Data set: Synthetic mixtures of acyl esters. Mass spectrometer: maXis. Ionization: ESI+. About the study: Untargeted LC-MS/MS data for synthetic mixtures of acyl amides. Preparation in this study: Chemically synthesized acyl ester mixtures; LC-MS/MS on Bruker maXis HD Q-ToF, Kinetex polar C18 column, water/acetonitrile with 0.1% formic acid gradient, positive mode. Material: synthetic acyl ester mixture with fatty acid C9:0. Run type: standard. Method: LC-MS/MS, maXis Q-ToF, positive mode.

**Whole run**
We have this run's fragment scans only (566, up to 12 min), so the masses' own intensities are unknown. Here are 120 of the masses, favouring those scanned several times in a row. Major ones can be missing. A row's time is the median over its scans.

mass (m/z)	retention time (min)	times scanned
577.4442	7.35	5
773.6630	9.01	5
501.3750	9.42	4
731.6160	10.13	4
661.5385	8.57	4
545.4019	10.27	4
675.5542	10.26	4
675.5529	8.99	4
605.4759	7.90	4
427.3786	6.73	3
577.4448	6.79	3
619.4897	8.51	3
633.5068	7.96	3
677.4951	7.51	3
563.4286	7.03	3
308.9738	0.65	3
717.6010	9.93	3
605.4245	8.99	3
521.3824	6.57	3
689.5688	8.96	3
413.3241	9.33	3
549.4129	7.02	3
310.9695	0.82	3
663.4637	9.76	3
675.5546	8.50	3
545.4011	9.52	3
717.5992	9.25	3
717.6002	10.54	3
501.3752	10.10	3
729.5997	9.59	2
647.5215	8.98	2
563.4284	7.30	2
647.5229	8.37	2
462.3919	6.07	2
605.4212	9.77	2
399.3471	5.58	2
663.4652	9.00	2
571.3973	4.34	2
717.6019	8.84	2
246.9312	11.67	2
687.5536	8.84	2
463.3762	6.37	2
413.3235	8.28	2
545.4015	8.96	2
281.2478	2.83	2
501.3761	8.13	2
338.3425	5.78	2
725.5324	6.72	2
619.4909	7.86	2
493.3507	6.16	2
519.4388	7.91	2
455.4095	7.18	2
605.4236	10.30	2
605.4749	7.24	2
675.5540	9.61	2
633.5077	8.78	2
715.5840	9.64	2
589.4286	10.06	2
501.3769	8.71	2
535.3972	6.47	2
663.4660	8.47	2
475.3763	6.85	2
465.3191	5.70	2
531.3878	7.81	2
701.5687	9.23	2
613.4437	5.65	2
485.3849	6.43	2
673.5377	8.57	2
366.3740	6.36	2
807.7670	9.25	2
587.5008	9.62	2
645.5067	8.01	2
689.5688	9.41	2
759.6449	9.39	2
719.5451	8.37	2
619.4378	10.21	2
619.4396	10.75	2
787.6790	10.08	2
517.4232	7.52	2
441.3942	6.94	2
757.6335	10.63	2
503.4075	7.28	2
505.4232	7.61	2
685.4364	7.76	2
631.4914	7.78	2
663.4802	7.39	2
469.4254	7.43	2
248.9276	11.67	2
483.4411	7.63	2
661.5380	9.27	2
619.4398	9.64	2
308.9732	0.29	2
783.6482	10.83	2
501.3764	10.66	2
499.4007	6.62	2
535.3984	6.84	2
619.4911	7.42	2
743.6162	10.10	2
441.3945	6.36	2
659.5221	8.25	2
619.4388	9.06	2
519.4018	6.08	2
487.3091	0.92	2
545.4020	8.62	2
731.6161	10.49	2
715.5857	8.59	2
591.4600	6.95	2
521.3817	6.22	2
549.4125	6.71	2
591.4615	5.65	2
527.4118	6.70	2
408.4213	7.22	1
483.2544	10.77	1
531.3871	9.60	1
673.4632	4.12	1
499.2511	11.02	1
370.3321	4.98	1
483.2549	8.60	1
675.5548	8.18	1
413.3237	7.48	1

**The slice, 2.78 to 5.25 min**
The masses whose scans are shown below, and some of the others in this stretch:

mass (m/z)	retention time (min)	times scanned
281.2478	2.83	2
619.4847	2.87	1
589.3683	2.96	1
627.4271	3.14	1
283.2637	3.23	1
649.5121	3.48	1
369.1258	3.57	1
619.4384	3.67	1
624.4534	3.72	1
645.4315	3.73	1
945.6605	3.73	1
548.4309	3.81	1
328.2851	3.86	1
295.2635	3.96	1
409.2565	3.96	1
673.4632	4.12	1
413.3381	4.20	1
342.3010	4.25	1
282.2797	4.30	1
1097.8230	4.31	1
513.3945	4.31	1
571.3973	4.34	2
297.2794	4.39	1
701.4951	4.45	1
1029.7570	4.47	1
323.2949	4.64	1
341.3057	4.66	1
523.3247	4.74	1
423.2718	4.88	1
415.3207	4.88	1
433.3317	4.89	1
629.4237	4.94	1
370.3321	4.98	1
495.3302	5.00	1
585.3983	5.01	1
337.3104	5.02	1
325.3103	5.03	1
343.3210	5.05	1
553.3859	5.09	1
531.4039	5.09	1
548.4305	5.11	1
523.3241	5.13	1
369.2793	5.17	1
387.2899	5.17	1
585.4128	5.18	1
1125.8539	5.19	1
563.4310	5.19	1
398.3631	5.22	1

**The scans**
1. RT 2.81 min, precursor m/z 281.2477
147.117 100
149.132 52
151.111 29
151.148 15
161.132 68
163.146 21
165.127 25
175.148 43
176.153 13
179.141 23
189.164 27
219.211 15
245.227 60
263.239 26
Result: C18H33O2+; most likely C18H32O2 as [M+H]+. No structure assigned.
Fragment ions: 147.117 = C11H15+ | 149.132 = C11H17+ | 151.111 = C10H15O+ | 151.148 = C11H19+ | 165.127 = C11H17O+ | 219.211 = C16H27+ (loss of C2H6O2) | 245.227 = C18H29+ (loss of 2 H2O)

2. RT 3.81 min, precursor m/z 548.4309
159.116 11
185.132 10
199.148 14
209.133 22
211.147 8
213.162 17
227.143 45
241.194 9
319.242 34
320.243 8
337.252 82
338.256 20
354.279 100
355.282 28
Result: Tentative composition C33H58NO5+.

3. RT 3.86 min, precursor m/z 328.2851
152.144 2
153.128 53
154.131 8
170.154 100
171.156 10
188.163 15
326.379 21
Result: Composition C19H38NO3+; not identified further.
Fragment ions: 153.128 = C10H17O+ | 170.154 = C10H20NO+

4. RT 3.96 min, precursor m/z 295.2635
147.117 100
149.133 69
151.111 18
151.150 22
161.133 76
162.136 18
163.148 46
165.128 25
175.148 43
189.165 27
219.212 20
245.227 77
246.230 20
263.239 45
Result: C19H35O2+; most likely C19H34O2 as [M+H]+. No structure assigned. Likely class: Fatty Acyls.
Fragment ions: 147.117 = C11H15+ | 149.133 = C11H17+ | 151.111 = C10H15O+ | 161.133 = C12H17+ | 163.148 = C12H19+ | 165.128 = C11H17O+ | 219.212 = C16H27+ (loss of C3H8O2) | 245.227 = C18H29+

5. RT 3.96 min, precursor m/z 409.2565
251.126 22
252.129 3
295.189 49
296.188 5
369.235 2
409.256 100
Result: Tentative composition C21H38NaO6+.
Fragment ions: 251.126 = C12H20NaO4+ | 295.189 = C15H28NaO4+ | 409.256 = C21H38NaO6+ (precursor)

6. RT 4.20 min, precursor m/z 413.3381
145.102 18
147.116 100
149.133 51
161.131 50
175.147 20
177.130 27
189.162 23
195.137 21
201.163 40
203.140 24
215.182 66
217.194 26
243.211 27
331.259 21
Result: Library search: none. Formula: undetermined. By mass alone: 149.133 C11H17+, 147.116 C11H15+.

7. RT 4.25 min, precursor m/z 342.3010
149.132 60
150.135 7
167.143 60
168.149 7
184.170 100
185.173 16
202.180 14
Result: Composition C20H40NO3+; not identified further.
Fragment ions: 149.132 = C11H17+ | 167.143 = C11H19O+ | 184.170 = C11H22NO+ | 202.180 = C11H24NO2+

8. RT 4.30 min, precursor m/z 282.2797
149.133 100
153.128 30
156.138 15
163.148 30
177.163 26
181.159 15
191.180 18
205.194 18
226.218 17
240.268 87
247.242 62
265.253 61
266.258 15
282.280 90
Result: C18H36NO+; most likely C18H35NO as [M+H]+. No structure assigned.
Fragment ions: 149.133 = C11H17+ | 153.128 = C10H17O+ | 156.138 = C9H18NO+ | 181.159 = C12H21O+ | 240.268 = C16H34N+ (loss of C2H2O) | 247.242 = C18H31+ (loss of H2O + NH3) | 265.253 = C18H33O+ (loss of NH3) | 282.280 = C18H36NO+ (precursor)

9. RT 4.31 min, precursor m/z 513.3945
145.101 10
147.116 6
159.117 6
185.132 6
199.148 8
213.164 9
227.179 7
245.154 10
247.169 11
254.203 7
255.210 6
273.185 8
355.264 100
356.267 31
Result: C33H53O4+; most likely C33H56O6 as [M+H-2H2O]+. No structure assigned. Likely class: Steroids and steroid derivatives.
Fragment ions: 145.101 = C11H13+ | 147.116 = C11H15+ | 159.117 = C12H15+ | 185.132 = C14H17+ | 199.148 = C15H19+ | 213.164 = C16H21+ | 227.179 = C17H23+ | 245.154 = C16H21O2+ | 247.169 = C16H23O2+ | 255.210 = C19H27+ | 273.185 = C18H25O2+ | 355.264 = C24H35O2+
Possible structures for C33H56O6 [M+H-2H2O]+ (probability): 18% CCCCCCCCC(=O)OC1CCC2(C)C(C1)CC(O)C1C2CC(O)C2(C)C(C(C)CCC(=O)O)CCC12 | 3% CCC(C)C(=O)OC1CCC2(C)C(C1)CC(O)C1C2CC(O)C2(C)C(C(C)CCC(=O)OC(C)(C)C)CCC12 | 79% none of these

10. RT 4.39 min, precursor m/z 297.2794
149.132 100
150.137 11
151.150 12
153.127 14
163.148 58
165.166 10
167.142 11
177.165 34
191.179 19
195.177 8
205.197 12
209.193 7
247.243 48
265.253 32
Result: C19H37O2+; most likely C19H36O2 as [M+H]+. No structure assigned. Likely class: Fatty Acyls.
Fragment ions: 149.132 = C11H17+ | 153.127 = C10H17O+ | 163.148 = C12H19+ | 167.142 = C11H19O+ | 247.243 = C18H31+ | 265.253 = C18H33O+ (loss of CH4O)

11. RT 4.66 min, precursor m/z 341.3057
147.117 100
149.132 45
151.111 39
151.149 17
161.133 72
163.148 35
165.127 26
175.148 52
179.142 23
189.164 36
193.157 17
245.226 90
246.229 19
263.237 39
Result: C21H41O3+; most likely C21H40O3 as [M+H]+. No structure assigned. Likely class: Fatty Acyls.
Fragment ions: 147.117 = C11H15+ | 149.132 = C11H17+ | 151.111 = C10H15O+ | 151.149 = C11H19+ | 161.133 = C12H17+ | 163.148 = C12H19+ | 165.127 = C11H17O+ | 175.148 = C13H19+ | 179.142 = C12H19O+ | 245.226 = C18H29+ | 263.237 = C18H31O+
Possible structures for C21H40O3 [M+H]+ (probability): 10% 12-propan-2-yloxyoctadec-9-enoic acid, CCCCCCC(CC=CCCCCCCCC(=O)O)OC(C)C | 90% none of these

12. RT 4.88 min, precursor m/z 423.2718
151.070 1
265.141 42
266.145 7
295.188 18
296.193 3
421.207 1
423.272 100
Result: Tentative composition C22H40NaO6+.
Fragment ions: 265.141 = C13H22NaO4+ | 295.188 = C15H28NaO4+ | 423.272 = C22H40NaO6+ (precursor)

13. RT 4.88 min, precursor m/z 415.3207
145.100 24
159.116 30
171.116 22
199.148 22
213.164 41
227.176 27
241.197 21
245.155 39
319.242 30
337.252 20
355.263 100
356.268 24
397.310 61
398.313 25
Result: [M+H-2H2O]+ of C27H46O5; a weak lead is CC(C)OC(=O)CCC(C)C1CCC2C3C(O)CC4CC(O)CCC4(C)C3CC(O)C12C or something close to it. Likely class: Steroids and steroid derivatives.
Fragment ions: 145.100 = C11H13+ | 159.116 = C12H15+ | 171.116 = C13H15+ | 199.148 = C15H19+ | 213.164 = C16H21+ | 319.242 = C24H31+ | 337.252 = C24H33O+ | 355.263 = C24H35O2+ (loss of C3H8O) | 397.310 = C27H41O2+ (loss of H2O)
Possible structures for C27H46O5 [M+H-2H2O]+ (probability): 39% CC(C)OC(=O)CCC(C)C1CCC2C3C(O)CC4CC(O)CCC4(C)C3CC(O)C12C | 12% CCCOC(=O)CCC(C)C1CCC2C3C(O)CC4CC(O)CCC4(C)C3CC(O)C12C | 6% CC(C)OC1CCC2(C)C(C1)CC(O)C1C2CC(O)C2(C)C(C(C)CCC(=O)O)CCC12 | 43% none of these

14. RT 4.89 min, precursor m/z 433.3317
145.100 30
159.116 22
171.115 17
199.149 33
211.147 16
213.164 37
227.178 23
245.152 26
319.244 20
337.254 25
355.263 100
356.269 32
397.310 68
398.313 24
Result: Comes out with scan 13, and together they fit one molecule, C27H46O5, as [M+H-2H2O]+ there and [M+H-H2O]+ here. The ion is then C27H45O4+.
Fragment ions: 145.100 = C11H13+ | 159.116 = C12H15+ | 199.149 = C15H19+ | 211.147 = C16H19+ | 213.164 = C16H21+ | 355.263 = C24H35O2+ | 397.310 = C27H41O2+ (loss of 2 H2O)
Possible structures for C27H46O5 [M+H-H2O]+ (probability): 39% CC(C)OC(=O)CCC(C)C1CCC2C3C(O)CC4CC(O)CCC4(C)C3CC(O)C12C | 12% CCCOC(=O)CCC(C)C1CCC2C3C(O)CC4CC(O)CCC4(C)C3CC(O)C12C | 4% CC(C)OC1CC2CC(O)CCC2(C)C2CC(O)C3(C)C(C(C)CCC(=O)O)CCC3C12 | 4% CC(C)OC1CCC2(C)C(C1)CC(O)C1C2CC(O)C2(C)C(C(C)CCC(=O)O)CCC12 | 41% none of these

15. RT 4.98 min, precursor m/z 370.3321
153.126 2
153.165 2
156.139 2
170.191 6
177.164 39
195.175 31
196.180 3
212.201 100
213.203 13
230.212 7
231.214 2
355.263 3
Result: Composition C22H44NO3+; not identified further.
Fragment ions: 170.191 = C11H24N+ | 177.164 = C13H21+ | 195.175 = C13H23O+ | 212.201 = C13H26NO+ | 230.212 = C13H28NO2+

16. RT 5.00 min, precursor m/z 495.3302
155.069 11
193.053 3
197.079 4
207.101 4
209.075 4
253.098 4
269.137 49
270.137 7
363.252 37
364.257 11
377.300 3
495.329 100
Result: Tentative composition C26H48NaO7+.
Fragment ions: 155.069 = C6H12NaO3+ | 197.079 = C8H14NaO4+ | 207.101 = C12H15O3+ | 269.137 = C12H22NaO5+ | 363.252 = C20H36NaO4+ | 495.329 = C26H48NaO7+ (precursor)

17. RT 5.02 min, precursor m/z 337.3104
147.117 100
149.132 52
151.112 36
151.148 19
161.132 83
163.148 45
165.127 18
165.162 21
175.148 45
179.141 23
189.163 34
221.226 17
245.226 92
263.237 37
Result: C22H41O2+; most likely C22H40O2 as [M+H]+. No structure assigned.
Fragment ions: 147.117 = C11H15+ | 149.132 = C11H17+ | 151.112 = C10H15O+ | 151.148 = C11H19+ | 161.132 = C12H17+ | 163.148 = C12H19+ | 165.127 = C11H17O+ | 175.148 = C13H19+ | 221.226 = C16H29+ | 263.237 = C18H31O+ (loss of C4H10O)

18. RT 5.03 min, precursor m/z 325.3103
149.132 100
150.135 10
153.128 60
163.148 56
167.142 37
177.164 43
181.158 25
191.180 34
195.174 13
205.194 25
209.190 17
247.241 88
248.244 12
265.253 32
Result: C21H41O2+; most likely C21H40O2 as [M+H]+. No structure assigned. Likely class: Fatty Acyls.
Fragment ions: 149.132 = C11H17+ | 153.128 = C10H17O+ | 163.148 = C12H19+ | 167.142 = C11H19O+ | 177.164 = C13H21+ | 195.174 = C13H23O+ | 209.190 = C14H25O+ | 247.241 = C18H31+ | 265.253 = C18H33O+ (loss of C3H8O)

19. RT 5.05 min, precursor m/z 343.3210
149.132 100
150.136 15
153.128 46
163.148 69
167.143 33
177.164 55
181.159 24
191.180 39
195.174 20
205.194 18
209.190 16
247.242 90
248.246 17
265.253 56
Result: C21H43O3+; most likely C21H42O3 as [M+H]+. No structure assigned. Likely class: Fatty Acyls.
Fragment ions: 149.132 = C11H17+ | 153.128 = C10H17O+ | 163.148 = C12H19+ | 167.143 = C11H19O+ | 177.164 = C13H21+ | 181.159 = C12H21O+ | 247.242 = C18H31+ | 265.253 = C18H33O+

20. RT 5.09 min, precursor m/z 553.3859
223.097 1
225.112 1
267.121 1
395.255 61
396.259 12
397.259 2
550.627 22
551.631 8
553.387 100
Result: Tentative composition C33H54NaO5+. Another ion of the same compound would help confirm this.
Fragment ions: 395.255 = C24H36NaO3+ | 553.387 = C33H54NaO5+ (precursor)

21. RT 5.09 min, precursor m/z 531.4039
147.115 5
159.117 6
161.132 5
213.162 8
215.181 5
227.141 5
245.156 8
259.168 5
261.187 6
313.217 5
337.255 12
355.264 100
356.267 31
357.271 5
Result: C33H55O5+; most likely C33H54O5 as [M+H]+. No structure assigned.
Fragment ions: 159.117 = C12H15+ | 161.132 = C12H17+ | 259.168 = C17H23O2+ | 313.217 = C21H29O2+ | 355.264 = C24H35O2+
Possible structures for C33H54O5 [M+H]+ (probability): 22% CCC1(OC(=O)CCC(C)C2CCC3C4C(O)CC5CC(O)CCC5(C)C4CC(O)C23C)CC2CCC1C2 | 78% none of these

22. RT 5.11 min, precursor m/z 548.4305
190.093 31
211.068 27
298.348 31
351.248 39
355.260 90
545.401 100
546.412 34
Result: Elutes with scan 21, and the two masses fit one molecule, C33H54O5, as [M+H]+ there and [M+NH4]+ here. The ion is then C33H58NO5+.

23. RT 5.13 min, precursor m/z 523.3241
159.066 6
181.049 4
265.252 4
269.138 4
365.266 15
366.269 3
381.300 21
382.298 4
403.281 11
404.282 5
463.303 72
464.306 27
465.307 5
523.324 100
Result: [M+Na]+ of C27H48O8; a weak lead is 2,3-diacetyloxypropyl 12-acetyloxyoctadecanoate, CCCCCCC(CCCCCCCCCCC(=O)OCC(COC(C)=O)OC(C)=O)OC(C)=O or something close to it.
Fragment ions: 159.066 = C7H11O4+ | 181.049 = C9H9O4+ | 265.252 = C18H33O+ | 269.138 = C14H21O5+ | 365.266 = C20H38NaO4+ | 381.300 = C23H41O4+ | 403.281 = C23H40NaO4+ | 463.303 = C25H44NaO6+ (loss of C2H4O2) | 523.324 = C27H48NaO8+ (precursor)
Possible structures for C27H48O8 [M+Na]+ (probability): 37% 2,3-diacetyloxypropyl 12-acetyloxyoctadecanoate, CCCCCCC(CCCCCCCCCCC(=O)OCC(COC(C)=O)OC(C)=O)OC(C)=O | 7% 1,3-diacetyloxypropan-2-yl 12-acetyloxyoctadecanoate, CCCCCCC(CCCCCCCCCCC(=O)OC(COC(C)=O)COC(C)=O)OC(C)=O | 6% CCCCCCCC(CCCCCCCCCC(=O)OCC(COC(C)=O)OC(C)=O)OC(C)=O | 3% 2,3-diacetyloxypropyl 3-acetyloxyoctadecanoate, CCCCCCCCCCCCCCCC(CC(=O)OCC(COC(C)=O)OC(C)=O)OC(C)=O | 47% none of these

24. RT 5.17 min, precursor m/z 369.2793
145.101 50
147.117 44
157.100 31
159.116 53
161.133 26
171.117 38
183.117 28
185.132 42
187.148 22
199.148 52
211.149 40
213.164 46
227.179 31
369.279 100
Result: Composition C25H37O2+; not identified further. Likely class: Steroids and steroid derivatives.
Fragment ions: 145.101 = C11H13+ | 147.117 = C11H15+ | 159.116 = C12H15+ | 161.133 = C12H17+ | 171.117 = C13H15+ | 183.117 = C14H15+ | 185.132 = C14H17+ | 187.148 = C14H19+ | 199.148 = C15H19+ | 211.149 = C16H19+ | 213.164 = C16H21+ | 227.179 = C17H23+ | 369.279 = C25H37O2+ (precursor)

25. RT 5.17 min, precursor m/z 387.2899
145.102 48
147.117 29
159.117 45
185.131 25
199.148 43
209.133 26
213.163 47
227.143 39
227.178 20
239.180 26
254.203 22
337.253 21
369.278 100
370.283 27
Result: Composition C25H39O3+; not identified further. Likely class: Steroids and steroid derivatives.
Fragment ions: 145.102 = C11H13+ | 147.117 = C11H15+ | 159.117 = C12H15+ | 199.148 = C15H19+ | 209.133 = C16H17+ | 213.163 = C16H21+ | 227.143 = C16H19O+ | 239.180 = C18H23+ | 254.203 = C19H26+• | 337.253 = C24H33O+ | 369.278 = C25H37O2+ (loss of H2O)

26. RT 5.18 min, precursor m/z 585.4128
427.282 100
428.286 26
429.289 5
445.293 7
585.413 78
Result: C34H58NaO6+; most likely C34H58O6 as [M+Na]+. No structure assigned. A better scan would help confirm this.
Fragment ions: 427.282 = C25H40NaO4+ | 585.413 = C34H58NaO6+ (precursor)
Possible structures for C34H58O6 [M+Na]+ (probability): 29% CCC(C)(C)C(=O)OC1CCC2(C)C(C1)CC(O)C1C2CC(O)C2(C)C(C(C)CCC(=O)OC(C)(C)C)CCC12 | 4% CCOC(C)OC(=O)CCC(C)C1CCC2C3C(O)CC4CC(OC(=O)C(C)(C)CC)CCC4(C)C3CCC12C | 3% CCOC(C)OC(=O)CCC(C)C1CCC2C3CCC4CC(OC(=O)C(C)(C)CC)CCC4(C)C3CC(O)C12C | 64% none of these

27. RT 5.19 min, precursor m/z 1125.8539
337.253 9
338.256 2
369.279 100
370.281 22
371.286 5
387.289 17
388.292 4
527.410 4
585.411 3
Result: C68H117O12+; most likely C34H58O6 as [2M+H]+. No structure assigned. Another ion of the same compound would help confirm this.
Fragment ions: 337.253 = C24H33O+ | 369.279 = C25H37O2+ | 387.289 = C25H39O3+

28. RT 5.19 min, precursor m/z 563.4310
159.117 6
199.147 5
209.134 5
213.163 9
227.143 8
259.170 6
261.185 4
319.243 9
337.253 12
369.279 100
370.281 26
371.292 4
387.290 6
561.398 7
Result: Elutes with scan 26, and the two masses fit one molecule, C34H58O6, as [M+Na]+ there and [M+H]+ here. So this ion is probably C34H59O6+.

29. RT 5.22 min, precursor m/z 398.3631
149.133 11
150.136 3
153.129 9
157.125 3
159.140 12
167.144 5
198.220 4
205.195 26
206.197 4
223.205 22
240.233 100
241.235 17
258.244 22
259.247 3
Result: Composition C24H48NO3+; not identified further.
Fragment ions: 149.133 = C11H17+ | 205.195 = C15H25+ | 223.205 = C15H27O+ | 240.233 = C15H30NO+

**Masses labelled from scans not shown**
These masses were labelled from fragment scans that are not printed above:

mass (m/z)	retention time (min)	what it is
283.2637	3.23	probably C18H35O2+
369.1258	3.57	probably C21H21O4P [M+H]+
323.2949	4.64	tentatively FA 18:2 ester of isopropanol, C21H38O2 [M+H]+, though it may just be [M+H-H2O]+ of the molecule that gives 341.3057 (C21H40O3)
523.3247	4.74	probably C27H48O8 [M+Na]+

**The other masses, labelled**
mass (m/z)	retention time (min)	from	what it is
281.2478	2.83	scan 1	probably C18H32O2 [M+H]+
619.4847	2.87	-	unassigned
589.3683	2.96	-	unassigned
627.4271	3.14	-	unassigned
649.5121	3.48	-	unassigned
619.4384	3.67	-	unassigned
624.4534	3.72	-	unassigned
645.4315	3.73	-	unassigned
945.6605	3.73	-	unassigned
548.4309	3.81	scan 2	tentatively C33H58NO5+
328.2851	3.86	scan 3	C19H38NO3+
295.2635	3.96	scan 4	probably C19H34O2 [M+H]+
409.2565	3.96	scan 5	tentatively C21H38NaO6+
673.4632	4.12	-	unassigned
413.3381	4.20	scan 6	unassigned
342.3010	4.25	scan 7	C20H40NO3+
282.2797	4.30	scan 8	probably C18H35NO [M+H]+
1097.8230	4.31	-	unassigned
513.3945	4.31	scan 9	probably C33H56O6 [M+H-2H2O]+
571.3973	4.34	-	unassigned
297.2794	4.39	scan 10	probably C19H36O2 [M+H]+
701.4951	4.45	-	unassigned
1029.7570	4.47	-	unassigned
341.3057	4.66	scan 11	probably C21H40O3 [M+H]+
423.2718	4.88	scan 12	tentatively C22H40NaO6+
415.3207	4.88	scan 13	tentatively CC(C)OC(=O)CCC(C)C1CCC2C3C(O)CC4CC(O)CCC4(C)C3CC(O)C12C or an isomer, C27H46O5 [M+H-2H2O]+
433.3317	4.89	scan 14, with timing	probably [M+H-H2O]+ of the molecule that gives 415.3207 (C27H46O5)
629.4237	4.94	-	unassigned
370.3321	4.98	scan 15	C22H44NO3+
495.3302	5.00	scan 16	tentatively C26H48NaO7+
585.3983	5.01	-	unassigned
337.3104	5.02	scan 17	probably C22H40O2 [M+H]+
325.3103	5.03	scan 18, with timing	probably [M+H-H2O]+ of the molecule that gives 343.3210 (C21H42O3)
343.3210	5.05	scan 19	probably C21H42O3 [M+H]+
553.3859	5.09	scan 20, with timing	probably [M+Na]+ of the molecule that gives 531.4039 (C33H54O5)
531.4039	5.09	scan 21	probably C33H54O5 [M+H]+
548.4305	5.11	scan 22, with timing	probably [M+NH4]+ of the molecule that gives 531.4039 (C33H54O5)
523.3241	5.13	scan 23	tentatively 2,3-diacetyloxypropyl 12-acetyloxyoctadecanoate or an isomer, C27H48O8 [M+Na]+
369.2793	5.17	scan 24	C25H37O2+
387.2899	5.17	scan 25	C25H39O3+
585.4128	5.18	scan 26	probably C34H58O6 [M+Na]+
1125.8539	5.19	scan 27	probably C34H58O6 [2M+H]+
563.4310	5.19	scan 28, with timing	probably [M+H]+ of the molecule that gives 585.4128 (C34H58O6)
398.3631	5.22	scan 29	C24H48NO3+

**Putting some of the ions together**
- At 4.88 min, 2 masses probably come from one molecule, tentatively CC(C)OC(=O)CCC(C)C1CCC2C3C(O)CC4CC(O)CCC4(C)C3CC(O)C12C or an isomer (C27H46O5): 415.3207 [M+H-2H2O]+ and 433.3317 [M+H-H2O]+.
- At 5.05 min, 2 masses probably come from one molecule, C21H42O3: 343.3210 [M+H]+ and 325.3103 [M+H-H2O]+.
- At 5.09 min, 3 masses probably come from one molecule, C33H54O5: 531.4039 [M+H]+, 553.3859 [M+Na]+ and 548.4305 [M+NH4]+.
- At 5.18 min, 2 masses probably come from one molecule, C34H58O6: 585.4128 [M+Na]+ and 563.4310 [M+H]+.